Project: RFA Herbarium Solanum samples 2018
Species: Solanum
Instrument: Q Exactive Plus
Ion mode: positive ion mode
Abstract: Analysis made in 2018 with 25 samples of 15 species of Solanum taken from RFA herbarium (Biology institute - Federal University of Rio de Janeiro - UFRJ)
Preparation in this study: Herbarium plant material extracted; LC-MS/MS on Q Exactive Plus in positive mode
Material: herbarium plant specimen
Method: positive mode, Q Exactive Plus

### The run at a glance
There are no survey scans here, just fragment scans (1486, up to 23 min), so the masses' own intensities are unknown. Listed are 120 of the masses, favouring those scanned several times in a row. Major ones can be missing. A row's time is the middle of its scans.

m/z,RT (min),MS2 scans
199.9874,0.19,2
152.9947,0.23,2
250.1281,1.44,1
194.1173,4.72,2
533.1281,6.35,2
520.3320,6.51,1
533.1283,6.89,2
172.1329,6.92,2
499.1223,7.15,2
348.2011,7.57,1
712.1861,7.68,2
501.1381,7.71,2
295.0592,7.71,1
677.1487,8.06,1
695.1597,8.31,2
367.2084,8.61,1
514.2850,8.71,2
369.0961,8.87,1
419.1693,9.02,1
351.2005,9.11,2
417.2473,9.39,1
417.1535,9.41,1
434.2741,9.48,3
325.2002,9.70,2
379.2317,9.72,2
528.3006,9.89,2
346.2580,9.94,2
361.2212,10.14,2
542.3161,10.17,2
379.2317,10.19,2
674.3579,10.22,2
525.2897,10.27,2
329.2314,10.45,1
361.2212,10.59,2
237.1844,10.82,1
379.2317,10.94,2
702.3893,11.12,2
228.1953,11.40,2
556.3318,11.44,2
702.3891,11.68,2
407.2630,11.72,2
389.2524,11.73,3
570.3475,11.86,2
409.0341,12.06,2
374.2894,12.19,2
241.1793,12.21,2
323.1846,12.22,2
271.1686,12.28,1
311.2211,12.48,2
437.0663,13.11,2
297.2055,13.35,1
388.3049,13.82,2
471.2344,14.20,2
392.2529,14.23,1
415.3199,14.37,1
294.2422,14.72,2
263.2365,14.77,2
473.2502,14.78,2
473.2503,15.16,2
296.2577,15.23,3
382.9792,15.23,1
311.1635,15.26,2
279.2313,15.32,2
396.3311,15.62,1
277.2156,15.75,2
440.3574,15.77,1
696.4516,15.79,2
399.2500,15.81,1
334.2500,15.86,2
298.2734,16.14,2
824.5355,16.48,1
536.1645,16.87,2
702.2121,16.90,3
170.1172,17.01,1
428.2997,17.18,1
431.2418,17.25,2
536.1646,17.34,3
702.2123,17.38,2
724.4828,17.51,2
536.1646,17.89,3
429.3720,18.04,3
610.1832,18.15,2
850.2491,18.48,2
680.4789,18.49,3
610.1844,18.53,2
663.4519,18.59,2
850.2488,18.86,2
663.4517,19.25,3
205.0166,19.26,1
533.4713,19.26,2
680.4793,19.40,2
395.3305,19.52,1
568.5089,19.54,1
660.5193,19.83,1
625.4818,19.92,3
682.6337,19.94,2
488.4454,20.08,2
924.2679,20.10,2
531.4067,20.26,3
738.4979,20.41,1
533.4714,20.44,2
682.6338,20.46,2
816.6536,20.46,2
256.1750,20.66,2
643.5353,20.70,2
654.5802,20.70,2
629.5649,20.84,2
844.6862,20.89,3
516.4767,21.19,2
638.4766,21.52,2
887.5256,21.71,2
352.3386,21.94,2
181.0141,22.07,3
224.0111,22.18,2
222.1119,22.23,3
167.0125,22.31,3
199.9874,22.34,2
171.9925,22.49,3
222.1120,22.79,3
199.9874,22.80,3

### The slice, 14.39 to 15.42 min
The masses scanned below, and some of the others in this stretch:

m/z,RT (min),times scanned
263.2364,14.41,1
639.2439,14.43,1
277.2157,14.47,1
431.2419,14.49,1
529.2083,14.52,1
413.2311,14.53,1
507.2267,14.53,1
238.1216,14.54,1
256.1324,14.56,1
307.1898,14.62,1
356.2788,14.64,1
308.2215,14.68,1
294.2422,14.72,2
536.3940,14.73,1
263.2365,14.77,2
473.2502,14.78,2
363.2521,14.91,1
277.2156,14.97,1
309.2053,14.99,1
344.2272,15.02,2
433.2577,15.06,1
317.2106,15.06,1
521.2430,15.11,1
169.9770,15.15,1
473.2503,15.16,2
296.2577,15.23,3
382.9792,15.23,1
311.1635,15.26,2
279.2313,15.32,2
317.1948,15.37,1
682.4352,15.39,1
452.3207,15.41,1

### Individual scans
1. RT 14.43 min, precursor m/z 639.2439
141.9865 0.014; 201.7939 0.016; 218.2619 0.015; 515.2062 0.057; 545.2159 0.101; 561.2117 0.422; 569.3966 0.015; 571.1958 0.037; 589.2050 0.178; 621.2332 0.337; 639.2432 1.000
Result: Likely formula C35H34N4O8 ([M+H]+, ion C35H35N4O8+). Confidence 0.94. Class: Tetrapyrroles and derivatives.
Peak formulas, by exact mass: m/z 561.2117 C33H29N4O5+ (loss of C2H6O3) | m/z 571.1958 C34H27N4O5+ | m/z 589.2050 C34H29N4O6+ | m/z 621.2332 C35H33N4O7+ (loss of H2O) | m/z 639.2432 C35H35N4O8+ precursor

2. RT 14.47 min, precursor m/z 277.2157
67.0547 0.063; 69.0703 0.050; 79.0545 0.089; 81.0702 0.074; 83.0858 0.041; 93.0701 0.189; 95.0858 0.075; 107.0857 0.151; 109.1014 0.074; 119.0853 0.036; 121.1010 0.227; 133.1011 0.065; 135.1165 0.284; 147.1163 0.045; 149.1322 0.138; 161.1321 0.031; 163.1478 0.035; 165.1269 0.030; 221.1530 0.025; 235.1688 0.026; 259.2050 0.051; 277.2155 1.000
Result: The ion is C18H29O2+. Confidence 1.00.
Peak formulas, by exact mass: m/z 67.0547 C5H7+ | m/z 69.0703 C5H9+ | m/z 79.0545 C6H7+ (loss of C12H22O2) | m/z 81.0702 C6H9+ (loss of C12H20O2) | m/z 83.0858 C6H11+ (loss of C12H18O2) | m/z 93.0701 C7H9+ (loss of C11H20O2) | m/z 95.0858 C7H11+ (loss of C11H18O2) | m/z 107.0857 C8H11+ (loss of C10H18O2) | m/z 109.1014 C8H13+ (loss of C10H16O2) | m/z 119.0853 C9H11+ (loss of C9H18O2) | m/z 121.1010 C9H13+ (loss of C9H16O2) | m/z 133.1011 C10H13+ (loss of C8H16O2) | m/z 135.1165 C10H15+ (loss of C8H14O2) | m/z 147.1163 C11H15+ (loss of C7H14O2) | m/z 149.1322 C11H17+ (loss of C7H12O2) | m/z 161.1321 C12H17+ (loss of C6H12O2) | m/z 163.1478 C12H19+ (loss of C6H10O2) | m/z 165.1269 C11H17O+ (loss of C7H12O) | m/z 221.1530 C14H21O2+ (loss of C4H8) | m/z 235.1688 C15H23O2+ (loss of C3H6) | m/z 259.2050 C18H27O+ (loss of H2O) | m/z 277.2155 C18H29O2+ precursor

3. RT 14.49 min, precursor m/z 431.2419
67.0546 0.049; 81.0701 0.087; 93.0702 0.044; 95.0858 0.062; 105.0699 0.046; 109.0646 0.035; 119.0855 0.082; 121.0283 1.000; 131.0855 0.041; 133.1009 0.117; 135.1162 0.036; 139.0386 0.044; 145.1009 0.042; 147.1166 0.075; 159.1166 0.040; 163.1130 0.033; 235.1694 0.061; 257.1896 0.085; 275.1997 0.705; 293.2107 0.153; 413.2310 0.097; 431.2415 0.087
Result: The ion is C25H35O6+. Confidence 0.99.
Peak formulas, by exact mass: m/z 67.0546 C5H7+ | m/z 81.0701 C6H9+ | m/z 93.0702 C7H9+ | m/z 95.0858 C7H11+ | m/z 105.0699 C8H9+ | m/z 119.0855 C9H11+ | m/z 121.0283 C7H5O2+ | m/z 131.0855 C10H11+ | m/z 133.1009 C10H13+ | m/z 139.0386 C7H7O3+ | m/z 145.1009 C11H13+ | m/z 147.1166 C11H15+ | m/z 159.1166 C12H15+ | m/z 235.1694 C15H23O2+ (loss of C10H12O4) | m/z 257.1896 C18H25O+ (loss of C7H10O5) | m/z 275.1997 C18H27O2+ (loss of C7H8O4) | m/z 293.2107 C18H29O3+ (loss of C7H6O3) | m/z 413.2310 C25H33O5+ (loss of H2O) | m/z 431.2415 C25H35O6+ precursor

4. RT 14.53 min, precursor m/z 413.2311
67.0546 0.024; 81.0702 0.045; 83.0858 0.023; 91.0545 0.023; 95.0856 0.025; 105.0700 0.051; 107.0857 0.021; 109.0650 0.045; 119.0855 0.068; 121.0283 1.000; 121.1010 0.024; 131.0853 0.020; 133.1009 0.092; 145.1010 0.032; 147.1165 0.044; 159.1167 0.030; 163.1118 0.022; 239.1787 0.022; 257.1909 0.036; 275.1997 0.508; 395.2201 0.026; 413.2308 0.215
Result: The ion is C25H33O5+. Confidence 0.98.
Peak formulas, by exact mass: m/z 81.0702 C6H9+ | m/z 105.0700 C8H9+ | m/z 109.0650 C7H9O+ | m/z 119.0855 C9H11+ | m/z 121.0283 C7H5O2+ | m/z 133.1009 C10H13+ | m/z 147.1165 C11H15+ | m/z 275.1997 C18H27O2+ (loss of C7H6O3) | m/z 413.2308 C25H33O5+ precursor

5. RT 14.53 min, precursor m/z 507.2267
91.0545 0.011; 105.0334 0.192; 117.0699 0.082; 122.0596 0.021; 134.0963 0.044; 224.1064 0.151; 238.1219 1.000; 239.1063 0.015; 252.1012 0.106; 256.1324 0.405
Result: Neutral formula C32H30N2O4 ([M+H]+); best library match Asperphenamate, SMILES O=C(NC(COC(=O)C(Cc1ccccc1)NC(=O)c1ccccc1)Cc1ccccc1)c1ccccc1. Class: Carboxylic acids and derivatives.
Peak formulas, by exact mass: m/z 105.0334 C7H5O+ benzoyl | m/z 117.0699 C9H9+ | m/z 134.0963 C9H12N+ | m/z 224.1064 C15H14NO+ from *C(Cc1ccccc1)NC(=O)c1ccccc1 | m/z 238.1219 C16H16NO+ from *CC(Cc1ccccc1)NC(=O)c1ccccc1 | m/z 239.1063 C16H15O2+ | m/z 252.1012 C16H14NO2+ | m/z 256.1324 C16H18NO2+

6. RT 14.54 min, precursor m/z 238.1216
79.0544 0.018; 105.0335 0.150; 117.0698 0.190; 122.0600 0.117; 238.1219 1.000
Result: The ion is C16H16NO+. May be an in-source fragment. Confidence 0.93.
Peak formulas, by exact mass: m/z 79.0544 C6H7+ (loss of C10H9NO) | m/z 105.0335 C7H5O+ (loss of C9H11N) | m/z 117.0698 C9H9+ (loss of C7H7NO) | m/z 122.0600 C7H8NO+ (loss of C9H8) | m/z 238.1219 C16H16NO+ precursor

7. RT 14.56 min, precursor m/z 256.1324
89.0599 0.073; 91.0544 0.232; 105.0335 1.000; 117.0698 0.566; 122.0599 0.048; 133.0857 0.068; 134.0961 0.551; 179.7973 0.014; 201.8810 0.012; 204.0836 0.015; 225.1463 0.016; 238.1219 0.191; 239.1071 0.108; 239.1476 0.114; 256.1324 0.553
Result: The ion is C16H18NO2+. Confidence 1.00. Class: Benzene and substituted derivatives. May be an in-source fragment.
Peak formulas, by exact mass: m/z 91.0544 C7H7+ (loss of C9H11NO2) | m/z 105.0335 C7H5O+ (loss of C9H13NO) | m/z 117.0698 C9H9+ (loss of C7H9NO2) | m/z 122.0599 C7H8NO+ (loss of C9H10O) | m/z 134.0961 C9H12N+ (loss of C7H6O2) | m/z 238.1219 C16H16NO+ (loss of H2O) | m/z 239.1071 C16H15O2+ (loss of NH3) | m/z 256.1324 C16H18NO2+ precursor

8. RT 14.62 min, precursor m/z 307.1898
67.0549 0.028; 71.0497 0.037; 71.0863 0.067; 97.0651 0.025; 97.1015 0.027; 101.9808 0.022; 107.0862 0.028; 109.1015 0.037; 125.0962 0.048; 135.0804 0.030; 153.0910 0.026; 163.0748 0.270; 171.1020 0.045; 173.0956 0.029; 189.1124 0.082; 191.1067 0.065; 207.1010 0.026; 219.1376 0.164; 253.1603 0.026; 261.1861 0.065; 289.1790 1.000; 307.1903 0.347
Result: Tentatively the lipid FA 18:5;O2 (C18H26O4, [M+H]+). Confidence 0.53.
Peak formulas, by exact mass: m/z 71.0863 C5H11+ | m/z 125.0962 C8H13O+ (loss of C10H14O3) | m/z 163.0748 C10H11O2+ (loss of C8H16O2) | m/z 171.1020 C9H15O3+ (loss of C9H12O) | m/z 189.1124 C9H17O4+ (loss of C9H10) | m/z 191.1067 C12H15O2+ (loss of C6H12O2) | m/z 219.1376 C14H19O2+ (loss of C4H8O2) | m/z 289.1790 C18H25O3+ (loss of H2O) | m/z 307.1903 C18H27O4+ precursor

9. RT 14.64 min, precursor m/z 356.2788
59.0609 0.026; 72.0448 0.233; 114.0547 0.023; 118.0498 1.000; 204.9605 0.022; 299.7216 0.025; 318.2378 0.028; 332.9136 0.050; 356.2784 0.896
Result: The ion is C20H38NO4+. Confidence 0.94.
Peak formulas, by exact mass: m/z 72.0448 C3H6NO+ | m/z 118.0498 C4H8NO3+ | m/z 356.2784 C20H38NO4+ precursor

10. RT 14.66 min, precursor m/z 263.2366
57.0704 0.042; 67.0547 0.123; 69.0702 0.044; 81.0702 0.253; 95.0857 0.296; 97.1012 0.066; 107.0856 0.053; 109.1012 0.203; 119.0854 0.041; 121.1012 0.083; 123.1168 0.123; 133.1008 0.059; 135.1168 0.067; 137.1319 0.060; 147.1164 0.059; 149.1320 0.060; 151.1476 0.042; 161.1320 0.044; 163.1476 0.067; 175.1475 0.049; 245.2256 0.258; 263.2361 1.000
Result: The ion is C18H31O+. Confidence 1.00. Class: Fatty Acyls.
Peak formulas, by exact mass: m/z 57.0704 C4H9+ | m/z 67.0547 C5H7+ (loss of C13H24O) | m/z 69.0702 C5H9+ (loss of C13H22O) | m/z 81.0702 C6H9+ (loss of C12H22O) | m/z 95.0857 C7H11+ (loss of C11H20O) | m/z 97.1012 C7H13+ (loss of C11H18O) | m/z 107.0856 C8H11+ (loss of C10H20O) | m/z 109.1012 C8H13+ (loss of C10H18O) | m/z 119.0854 C9H11+ (loss of C9H20O) | m/z 121.1012 C9H13+ (loss of C9H18O) | m/z 123.1168 C9H15+ (loss of C9H16O) | m/z 133.1008 C10H13+ (loss of C8H18O) | m/z 135.1168 C10H15+ (loss of C8H16O) | m/z 137.1319 C10H17+ (loss of C8H14O) | m/z 147.1164 C11H15+ (loss of C7H16O) | m/z 149.1320 C11H17+ (loss of C7H14O) | m/z 151.1476 C11H19+ (loss of C7H12O) | m/z 161.1320 C12H17+ (loss of C6H14O) | m/z 163.1476 C12H19+ (loss of C6H12O) | m/z 175.1475 C13H19+ (loss of C5H12O) | m/z 245.2256 C18H29+ (loss of H2O) | m/z 263.2361 C18H31O+ precursor

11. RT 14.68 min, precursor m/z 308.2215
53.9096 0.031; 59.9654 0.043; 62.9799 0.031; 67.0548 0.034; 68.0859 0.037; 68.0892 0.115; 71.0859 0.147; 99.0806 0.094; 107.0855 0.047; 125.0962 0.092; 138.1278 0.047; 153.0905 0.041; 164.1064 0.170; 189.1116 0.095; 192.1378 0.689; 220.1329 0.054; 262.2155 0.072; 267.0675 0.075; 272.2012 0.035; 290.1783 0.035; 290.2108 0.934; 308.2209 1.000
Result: Likely formula C18H29NO3 ([M+H]+, ion C18H30NO3+). Confidence 0.94.
Peak formulas, by exact mass: m/z 71.0859 C5H11+ | m/z 99.0806 C6H11O+ | m/z 107.0855 C8H11+ | m/z 125.0962 C8H13O+ (loss of C10H17NO2) | m/z 138.1278 C9H16N+ (loss of C9H14O3) | m/z 153.0905 C9H13O2+ (loss of C9H17NO) | m/z 164.1064 C10H14NO+ (loss of C8H16O2) | m/z 192.1378 C12H18NO+ (loss of C6H12O2) | m/z 220.1329 C13H18NO2+ (loss of C5H12O) | m/z 262.2155 C17H28NO+ (loss of CH2O2) | m/z 290.2108 C18H28NO2+ (loss of H2O) | m/z 308.2209 C18H30NO3+ precursor
Ranked candidates for C18H29NO3 [M+H]+: 0.18 CCCCCc1ccc(C(=O)CCCCCCCC(=O)O)[nH]1 (in silico) | 0.82 none of these

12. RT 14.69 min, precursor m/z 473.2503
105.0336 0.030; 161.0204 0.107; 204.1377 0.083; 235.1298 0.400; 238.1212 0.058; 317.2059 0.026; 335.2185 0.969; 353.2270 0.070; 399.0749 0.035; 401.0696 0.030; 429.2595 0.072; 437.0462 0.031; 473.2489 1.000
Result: Likely formula C25H38O7 ([M+Na]+, ion C25H38NaO7+). This scan alone may not settle the call. Confidence 0.76.
Peak formulas, by exact mass: m/z 161.0204 C7H6NaO3+ | m/z 235.1298 C12H20NaO3+ | m/z 335.2185 C18H32NaO4+ (loss of C7H6O3) | m/z 429.2595 C24H38NaO5+ (loss of CO2) | m/z 473.2489 C25H38NaO7+ precursor

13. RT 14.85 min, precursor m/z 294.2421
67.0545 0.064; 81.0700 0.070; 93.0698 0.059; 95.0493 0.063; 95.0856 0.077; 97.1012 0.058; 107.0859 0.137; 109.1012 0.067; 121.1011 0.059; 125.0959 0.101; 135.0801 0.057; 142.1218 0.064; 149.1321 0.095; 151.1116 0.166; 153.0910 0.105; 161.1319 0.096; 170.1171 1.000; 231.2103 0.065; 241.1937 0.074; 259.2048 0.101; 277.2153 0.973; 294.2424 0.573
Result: The ion is C18H32NO2+. Confidence 0.98. Class: Fatty Acyls.
Peak formulas, by exact mass: m/z 67.0545 C5H7+ | m/z 81.0700 C6H9+ | m/z 93.0698 C7H9+ | m/z 95.0493 C6H7O+ (loss of C12H25NO) | m/z 95.0856 C7H11+ (loss of C11H21NO2) | m/z 97.1012 C7H13+ (loss of C11H19NO2) | m/z 107.0859 C8H11+ (loss of C10H21NO2) | m/z 109.1012 C8H13+ (loss of C10H19NO2) | m/z 121.1011 C9H13+ (loss of C9H19NO2) | m/z 125.0959 C8H13O+ (loss of C10H19NO) | m/z 135.0801 C9H11O+ (loss of C9H21NO) | m/z 142.1218 C8H16NO+ (loss of C10H16O) | m/z 149.1321 C11H17+ (loss of C7H15NO2) | m/z 151.1116 C10H15O+ (loss of C8H17NO) | m/z 153.0910 C9H13O2+ (loss of C9H19N) | m/z 161.1319 C12H17+ (loss of C6H15NO2) | m/z 170.1171 C9H16NO2+ (loss of C9H16) | m/z 231.2103 C17H27+ (loss of CH5NO2) | m/z 241.1937 C18H25+ (loss of 2 H2O + NH3) | m/z 259.2048 C18H27O+ (loss of H2O + NH3) | m/z 277.2153 C18H29O2+ (loss of NH3) | m/z 294.2424 C18H32NO2+ precursor

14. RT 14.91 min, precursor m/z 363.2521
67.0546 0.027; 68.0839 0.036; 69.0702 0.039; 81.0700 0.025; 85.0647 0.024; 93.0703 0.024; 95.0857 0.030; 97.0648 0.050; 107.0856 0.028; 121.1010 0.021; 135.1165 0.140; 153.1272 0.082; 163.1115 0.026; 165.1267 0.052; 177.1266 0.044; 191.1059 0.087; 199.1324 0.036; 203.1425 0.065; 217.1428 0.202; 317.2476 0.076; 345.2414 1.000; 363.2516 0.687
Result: The ion is C22H35O4+. Confidence 1.00. Class: Organooxygen compounds.
Peak formulas, by exact mass: m/z 97.0648 C6H9O+ | m/z 135.1165 C10H15+ | m/z 153.1272 C10H17O+ | m/z 165.1267 C11H17O+ (loss of C11H18O3) | m/z 177.1266 C12H17O+ (loss of C10H18O3) | m/z 191.1059 C12H15O2+ (loss of C10H20O2) | m/z 203.1425 C14H19O+ (loss of C8H16O3) | m/z 217.1428 C11H21O4+ (loss of C11H14) | m/z 317.2476 C21H33O2+ (loss of CH2O2) | m/z 345.2414 C22H33O3+ (loss of H2O) | m/z 363.2516 C22H35O4+ precursor

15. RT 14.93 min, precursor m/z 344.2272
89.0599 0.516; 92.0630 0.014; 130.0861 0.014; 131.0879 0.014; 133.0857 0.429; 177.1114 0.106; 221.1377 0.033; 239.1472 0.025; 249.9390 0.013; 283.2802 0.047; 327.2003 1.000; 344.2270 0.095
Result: Best structure, with high confidence: heptaethylene glycol, OCCOCCOCCOCCOCCOCCOCCO (C14H30O8, [M+NH4]+). Confidence 0.93. Class: Organooxygen compounds.
Peak formulas, by exact mass: m/z 89.0599 C4H9O2+ from *CCOCCO | m/z 133.0857 C6H13O3+ from *CCOCCOCCO | m/z 177.1114 C8H17O4+ from *CCOCCOCCOCCO | m/z 327.2003 C14H31O8+ (loss of NH3) | m/z 344.2270 C14H34NO8+ precursor
Ranked candidates for C14H30O8 [M+NH4]+: 0.93 heptaethylene glycol, OCCOCCOCCOCCOCCOCCOCCO | 0.07 none of these

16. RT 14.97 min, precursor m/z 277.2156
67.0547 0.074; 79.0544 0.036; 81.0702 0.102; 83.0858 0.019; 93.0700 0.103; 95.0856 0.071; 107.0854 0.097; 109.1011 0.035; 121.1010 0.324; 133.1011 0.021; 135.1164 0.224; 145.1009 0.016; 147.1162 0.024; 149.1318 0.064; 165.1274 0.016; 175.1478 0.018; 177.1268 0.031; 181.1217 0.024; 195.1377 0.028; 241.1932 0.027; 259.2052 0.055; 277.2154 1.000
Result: The ion is C18H29O2+. Confidence 1.00. Class: Fatty Acyls.
Peak formulas, by exact mass: m/z 67.0547 C5H7+ | m/z 79.0544 C6H7+ (loss of C12H22O2) | m/z 81.0702 C6H9+ (loss of C12H20O2) | m/z 83.0858 C6H11+ (loss of C12H18O2) | m/z 93.0700 C7H9+ (loss of C11H20O2) | m/z 95.0856 C7H11+ (loss of C11H18O2) | m/z 107.0854 C8H11+ (loss of C10H18O2) | m/z 109.1011 C8H13+ (loss of C10H16O2) | m/z 121.1010 C9H13+ (loss of C9H16O2) | m/z 133.1011 C10H13+ (loss of C8H16O2) | m/z 135.1164 C10H15+ (loss of C8H14O2) | m/z 145.1009 C11H13+ (loss of C7H16O2) | m/z 147.1162 C11H15+ (loss of C7H14O2) | m/z 149.1318 C11H17+ (loss of C7H12O2) | m/z 165.1274 C11H17O+ (loss of C7H12O) | m/z 175.1478 C13H19+ (loss of C5H10O2) | m/z 177.1268 C12H17O+ (loss of C6H12O) | m/z 181.1217 C11H17O2+ (loss of C7H12) | m/z 195.1377 C12H19O2+ (loss of C6H10) | m/z 259.2052 C18H27O+ (loss of H2O) | m/z 277.2154 C18H29O2+ precursor

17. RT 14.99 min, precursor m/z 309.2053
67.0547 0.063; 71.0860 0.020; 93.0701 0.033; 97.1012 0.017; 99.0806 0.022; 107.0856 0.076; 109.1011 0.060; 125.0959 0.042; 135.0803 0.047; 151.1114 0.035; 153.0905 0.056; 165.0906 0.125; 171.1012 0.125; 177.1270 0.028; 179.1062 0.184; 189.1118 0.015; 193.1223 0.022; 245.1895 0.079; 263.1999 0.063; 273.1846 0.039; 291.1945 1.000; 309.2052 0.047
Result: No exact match. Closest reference: FA 18:3;O2 ([M+H]+ 311.2217), shifted by -2.0157 (-H2). Formula C18H28O4, [M+H]+. The link is tentative.
Peak formulas, by exact mass: m/z 93.0701 C7H9+ | m/z 97.1012 C7H13+ | m/z 99.0806 C6H11O+ | m/z 107.0856 C8H11+ | m/z 109.1011 C8H13+ | m/z 125.0959 C8H13O+ (loss of C10H16O3) | m/z 135.0803 C9H11O+ (loss of C9H18O3) | m/z 151.1114 C10H15O+ (loss of C8H14O3) | m/z 177.1270 C12H17O+ (loss of C6H12O3) | m/z 189.1118 C9H17O4+ (loss of C9H12) | m/z 245.1895 C17H25O+ (loss of CH2O2 + H2O) | m/z 263.1999 C17H27O2+ (loss of CH2O2) | m/z 273.1846 C18H25O2+ (loss of 2 H2O) | m/z 291.1945 C18H27O3+ (loss of H2O) | m/z 309.2052 C18H29O4+ precursor

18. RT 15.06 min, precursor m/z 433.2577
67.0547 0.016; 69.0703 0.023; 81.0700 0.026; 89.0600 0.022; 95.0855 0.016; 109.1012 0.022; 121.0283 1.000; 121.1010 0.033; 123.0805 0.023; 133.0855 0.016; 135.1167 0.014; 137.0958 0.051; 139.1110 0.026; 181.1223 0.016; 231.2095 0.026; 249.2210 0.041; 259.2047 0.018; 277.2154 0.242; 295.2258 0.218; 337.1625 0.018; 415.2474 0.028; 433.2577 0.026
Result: Ion formula probably C25H37O6+. Confidence 0.80.
Peak formulas, by exact mass: m/z 121.0283 C7H5O2+ | m/z 137.0958 C9H13O+ | m/z 249.2210 C17H29O+ (loss of C8H8O5) | m/z 277.2154 C18H29O2+ (loss of C7H8O4) | m/z 295.2258 C18H31O3+ (loss of C7H6O3) | m/z 433.2577 C25H37O6+ precursor

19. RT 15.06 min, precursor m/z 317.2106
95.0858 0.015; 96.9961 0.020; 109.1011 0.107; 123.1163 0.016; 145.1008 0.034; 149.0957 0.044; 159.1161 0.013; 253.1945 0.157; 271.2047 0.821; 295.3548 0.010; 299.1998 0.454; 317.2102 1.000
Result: Likely formula C20H28O3 ([M+H]+, ion C20H29O3+). Confidence 0.90.
Peak formulas, by exact mass: m/z 109.1011 C8H13+ | m/z 145.1008 C11H13+ (loss of C9H16O3) | m/z 149.0957 C10H13O+ (loss of C10H16O2) | m/z 253.1945 C19H25+ (loss of CH2O2 + H2O) | m/z 271.2047 C19H27O+ (loss of CH2O2) | m/z 299.1998 C20H27O2+ (loss of H2O) | m/z 317.2102 C20H29O3+ precursor
Ranked candidates for C20H28O3 [M+H]+: 0.09 CC(C)C1=CCC2C(=CCC3C(C)(C(=O)O)CCCC23C)C1=O | 0.08 C=CC1(C)CC2CCC3C(C)(C(=O)O)CCCC3(C)C2=CC1=O | 0.08 7-oxo-13-epi-pimara-8,15-dien-18-oic acid, C=CC1(C)CCC2=C(C1)C(=O)CC1C(C)(C(=O)O)CCCC21C | 0.04 Gibberellin A12 aldehyde, C=C1CC23CC1CCC2C1(C)CCCC(C)(C(=O)O)C1C3C=O | 0.04 CC(C)C1=CC2=CCC3C(C)(C(=O)O)CCCC3(C)C2CC1=O | 0.67 none of these

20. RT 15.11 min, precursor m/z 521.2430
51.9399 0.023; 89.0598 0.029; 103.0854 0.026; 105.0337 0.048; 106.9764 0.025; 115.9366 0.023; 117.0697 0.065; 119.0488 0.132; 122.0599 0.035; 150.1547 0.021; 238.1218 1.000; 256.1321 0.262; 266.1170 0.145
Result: The ion is C33H33N2O4+. Confidence 0.99. Class: Carboxylic acids and derivatives.
Peak formulas, by exact mass: m/z 105.0337 C7H5O+ | m/z 117.0697 C9H9+ | m/z 119.0488 C8H7O+ | m/z 238.1218 C16H16NO+ | m/z 256.1321 C16H18NO2+ | m/z 266.1170 C17H16NO2+

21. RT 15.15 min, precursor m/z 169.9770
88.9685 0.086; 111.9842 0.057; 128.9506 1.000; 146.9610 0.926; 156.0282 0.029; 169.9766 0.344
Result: Reads as inorganic or metal-containing ion. Confidence 0.80.

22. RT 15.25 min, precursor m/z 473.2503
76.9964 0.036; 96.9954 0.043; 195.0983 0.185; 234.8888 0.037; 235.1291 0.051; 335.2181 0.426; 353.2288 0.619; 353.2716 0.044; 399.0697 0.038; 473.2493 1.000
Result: Likely formula C25H38O7 ([M+Na]+, ion C25H38NaO7+). Confidence 0.85.
Peak formulas, by exact mass: m/z 195.0983 C9H16NaO3+ | m/z 235.1291 C12H20NaO3+ | m/z 335.2181 C18H32NaO4+ (loss of C7H6O3) | m/z 353.2288 C18H34NaO5+ (loss of C7H4O2) | m/z 473.2493 C25H38NaO7+ precursor

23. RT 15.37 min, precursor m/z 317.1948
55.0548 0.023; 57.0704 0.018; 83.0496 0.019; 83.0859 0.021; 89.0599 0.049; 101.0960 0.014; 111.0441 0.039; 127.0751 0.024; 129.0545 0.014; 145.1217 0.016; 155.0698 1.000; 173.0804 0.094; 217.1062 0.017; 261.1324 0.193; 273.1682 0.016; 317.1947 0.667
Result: Ion formula probably C16H29O6+. Confidence 0.81.
Peak formulas, by exact mass: m/z 89.0599 C4H9O2+ | m/z 155.0698 C8H11O3+ (loss of C8H18O3) | m/z 173.0804 C8H13O4+ (loss of C8H16O2) | m/z 261.1324 C12H21O6+ (loss of C4H8) | m/z 317.1947 C16H29O6+ precursor
Ranked candidates for C16H30O7 [M+H-H2O]+: 0.18 6-[2-[2-(2-butoxyethoxy)ethoxy]ethoxy]-6-oxohexanoic acid, CCCCOCCOCCOCCOC(=O)CCCCC(=O)O | 0.06 CCCCOCCOCCOC(=O)CCCCC(=O)OCCO (in silico) | 0.76 none of these

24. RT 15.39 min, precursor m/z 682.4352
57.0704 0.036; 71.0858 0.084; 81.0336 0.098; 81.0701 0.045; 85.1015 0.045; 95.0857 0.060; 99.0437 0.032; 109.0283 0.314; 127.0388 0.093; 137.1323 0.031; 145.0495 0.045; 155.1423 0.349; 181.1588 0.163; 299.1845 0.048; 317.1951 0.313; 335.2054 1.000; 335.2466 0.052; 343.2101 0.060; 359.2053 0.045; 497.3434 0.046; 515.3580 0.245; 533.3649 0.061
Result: Ion formula probably C33H64NO13+. Confidence 0.79.
Peak formulas, by exact mass: m/z 71.0858 C5H11+ | m/z 81.0336 C5H5O+ | m/z 81.0701 C6H9+ | m/z 85.1015 C6H13+ | m/z 95.0857 C7H11+ | m/z 109.0283 C6H5O2+ | m/z 127.0388 C6H7O3+ | m/z 145.0495 C6H9O4+ | m/z 155.1423 C10H19O+ | m/z 181.1588 C12H21O+ | m/z 299.1845 C16H27O5+ | m/z 317.1951 C16H29O6+ | m/z 335.2054 C16H31O7+ | m/z 343.2101 C18H31O6+ | m/z 359.2053 C18H31O7+ | m/z 515.3580 C28H51O8+ (loss of C5H13NO5)

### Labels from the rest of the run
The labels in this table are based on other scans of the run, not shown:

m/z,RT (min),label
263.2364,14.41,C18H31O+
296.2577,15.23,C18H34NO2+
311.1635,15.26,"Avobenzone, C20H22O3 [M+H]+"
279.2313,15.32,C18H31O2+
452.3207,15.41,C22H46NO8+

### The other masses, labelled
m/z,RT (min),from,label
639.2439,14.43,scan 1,probably C35H34N4O8 [M+H]+
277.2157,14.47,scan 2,C18H29O2+
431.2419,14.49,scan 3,C25H35O6+
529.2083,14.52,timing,probably [M+Na]+ of the molecule that gives 507.2267 (putatively Asperphenamate)
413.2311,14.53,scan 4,C25H33O5+
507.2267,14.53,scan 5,"putatively Asperphenamate, C32H30N2O4 [M+H]+"
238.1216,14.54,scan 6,C16H16NO+
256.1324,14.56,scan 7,C16H18NO2+
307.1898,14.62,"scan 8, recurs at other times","tentatively FA 18:5;O2, C18H26O4 [M+H]+ (perhaps background, or a peak's tail)"
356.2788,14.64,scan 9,C20H38NO4+
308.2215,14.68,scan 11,probably C18H29NO3 [M+H]+
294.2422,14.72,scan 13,C18H32NO2+
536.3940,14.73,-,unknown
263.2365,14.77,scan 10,C18H31O+
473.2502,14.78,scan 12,probably C25H38O7 [M+Na]+
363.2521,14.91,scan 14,C22H35O4+
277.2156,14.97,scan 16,C18H29O2+
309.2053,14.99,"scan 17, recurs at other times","probably C18H28O4 [M+H]+ (perhaps background, or a peak's tail)"
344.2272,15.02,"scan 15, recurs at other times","heptaethylene glycol, C14H30O8 [M+NH4]+, usually a lab contaminant (perhaps background, or a peak's tail)"
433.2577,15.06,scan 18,tentatively C25H37O6+
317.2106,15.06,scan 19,probably C20H28O3 [M+H]+
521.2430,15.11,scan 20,C33H33N2O4+
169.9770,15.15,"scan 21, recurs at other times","probably an inorganic or metal-containing ion (perhaps background, or a peak's tail)"
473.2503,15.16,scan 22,probably C25H38O7 [M+Na]+
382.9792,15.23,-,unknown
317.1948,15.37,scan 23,tentatively C16H29O6+
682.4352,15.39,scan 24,tentatively C33H64NO13+

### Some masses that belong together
- At 14.53 min, 2 masses probably come from one molecule, putatively Asperphenamate (C32H30N2O4): 507.2267 [M+H]+ and 529.2083 [M+Na]+.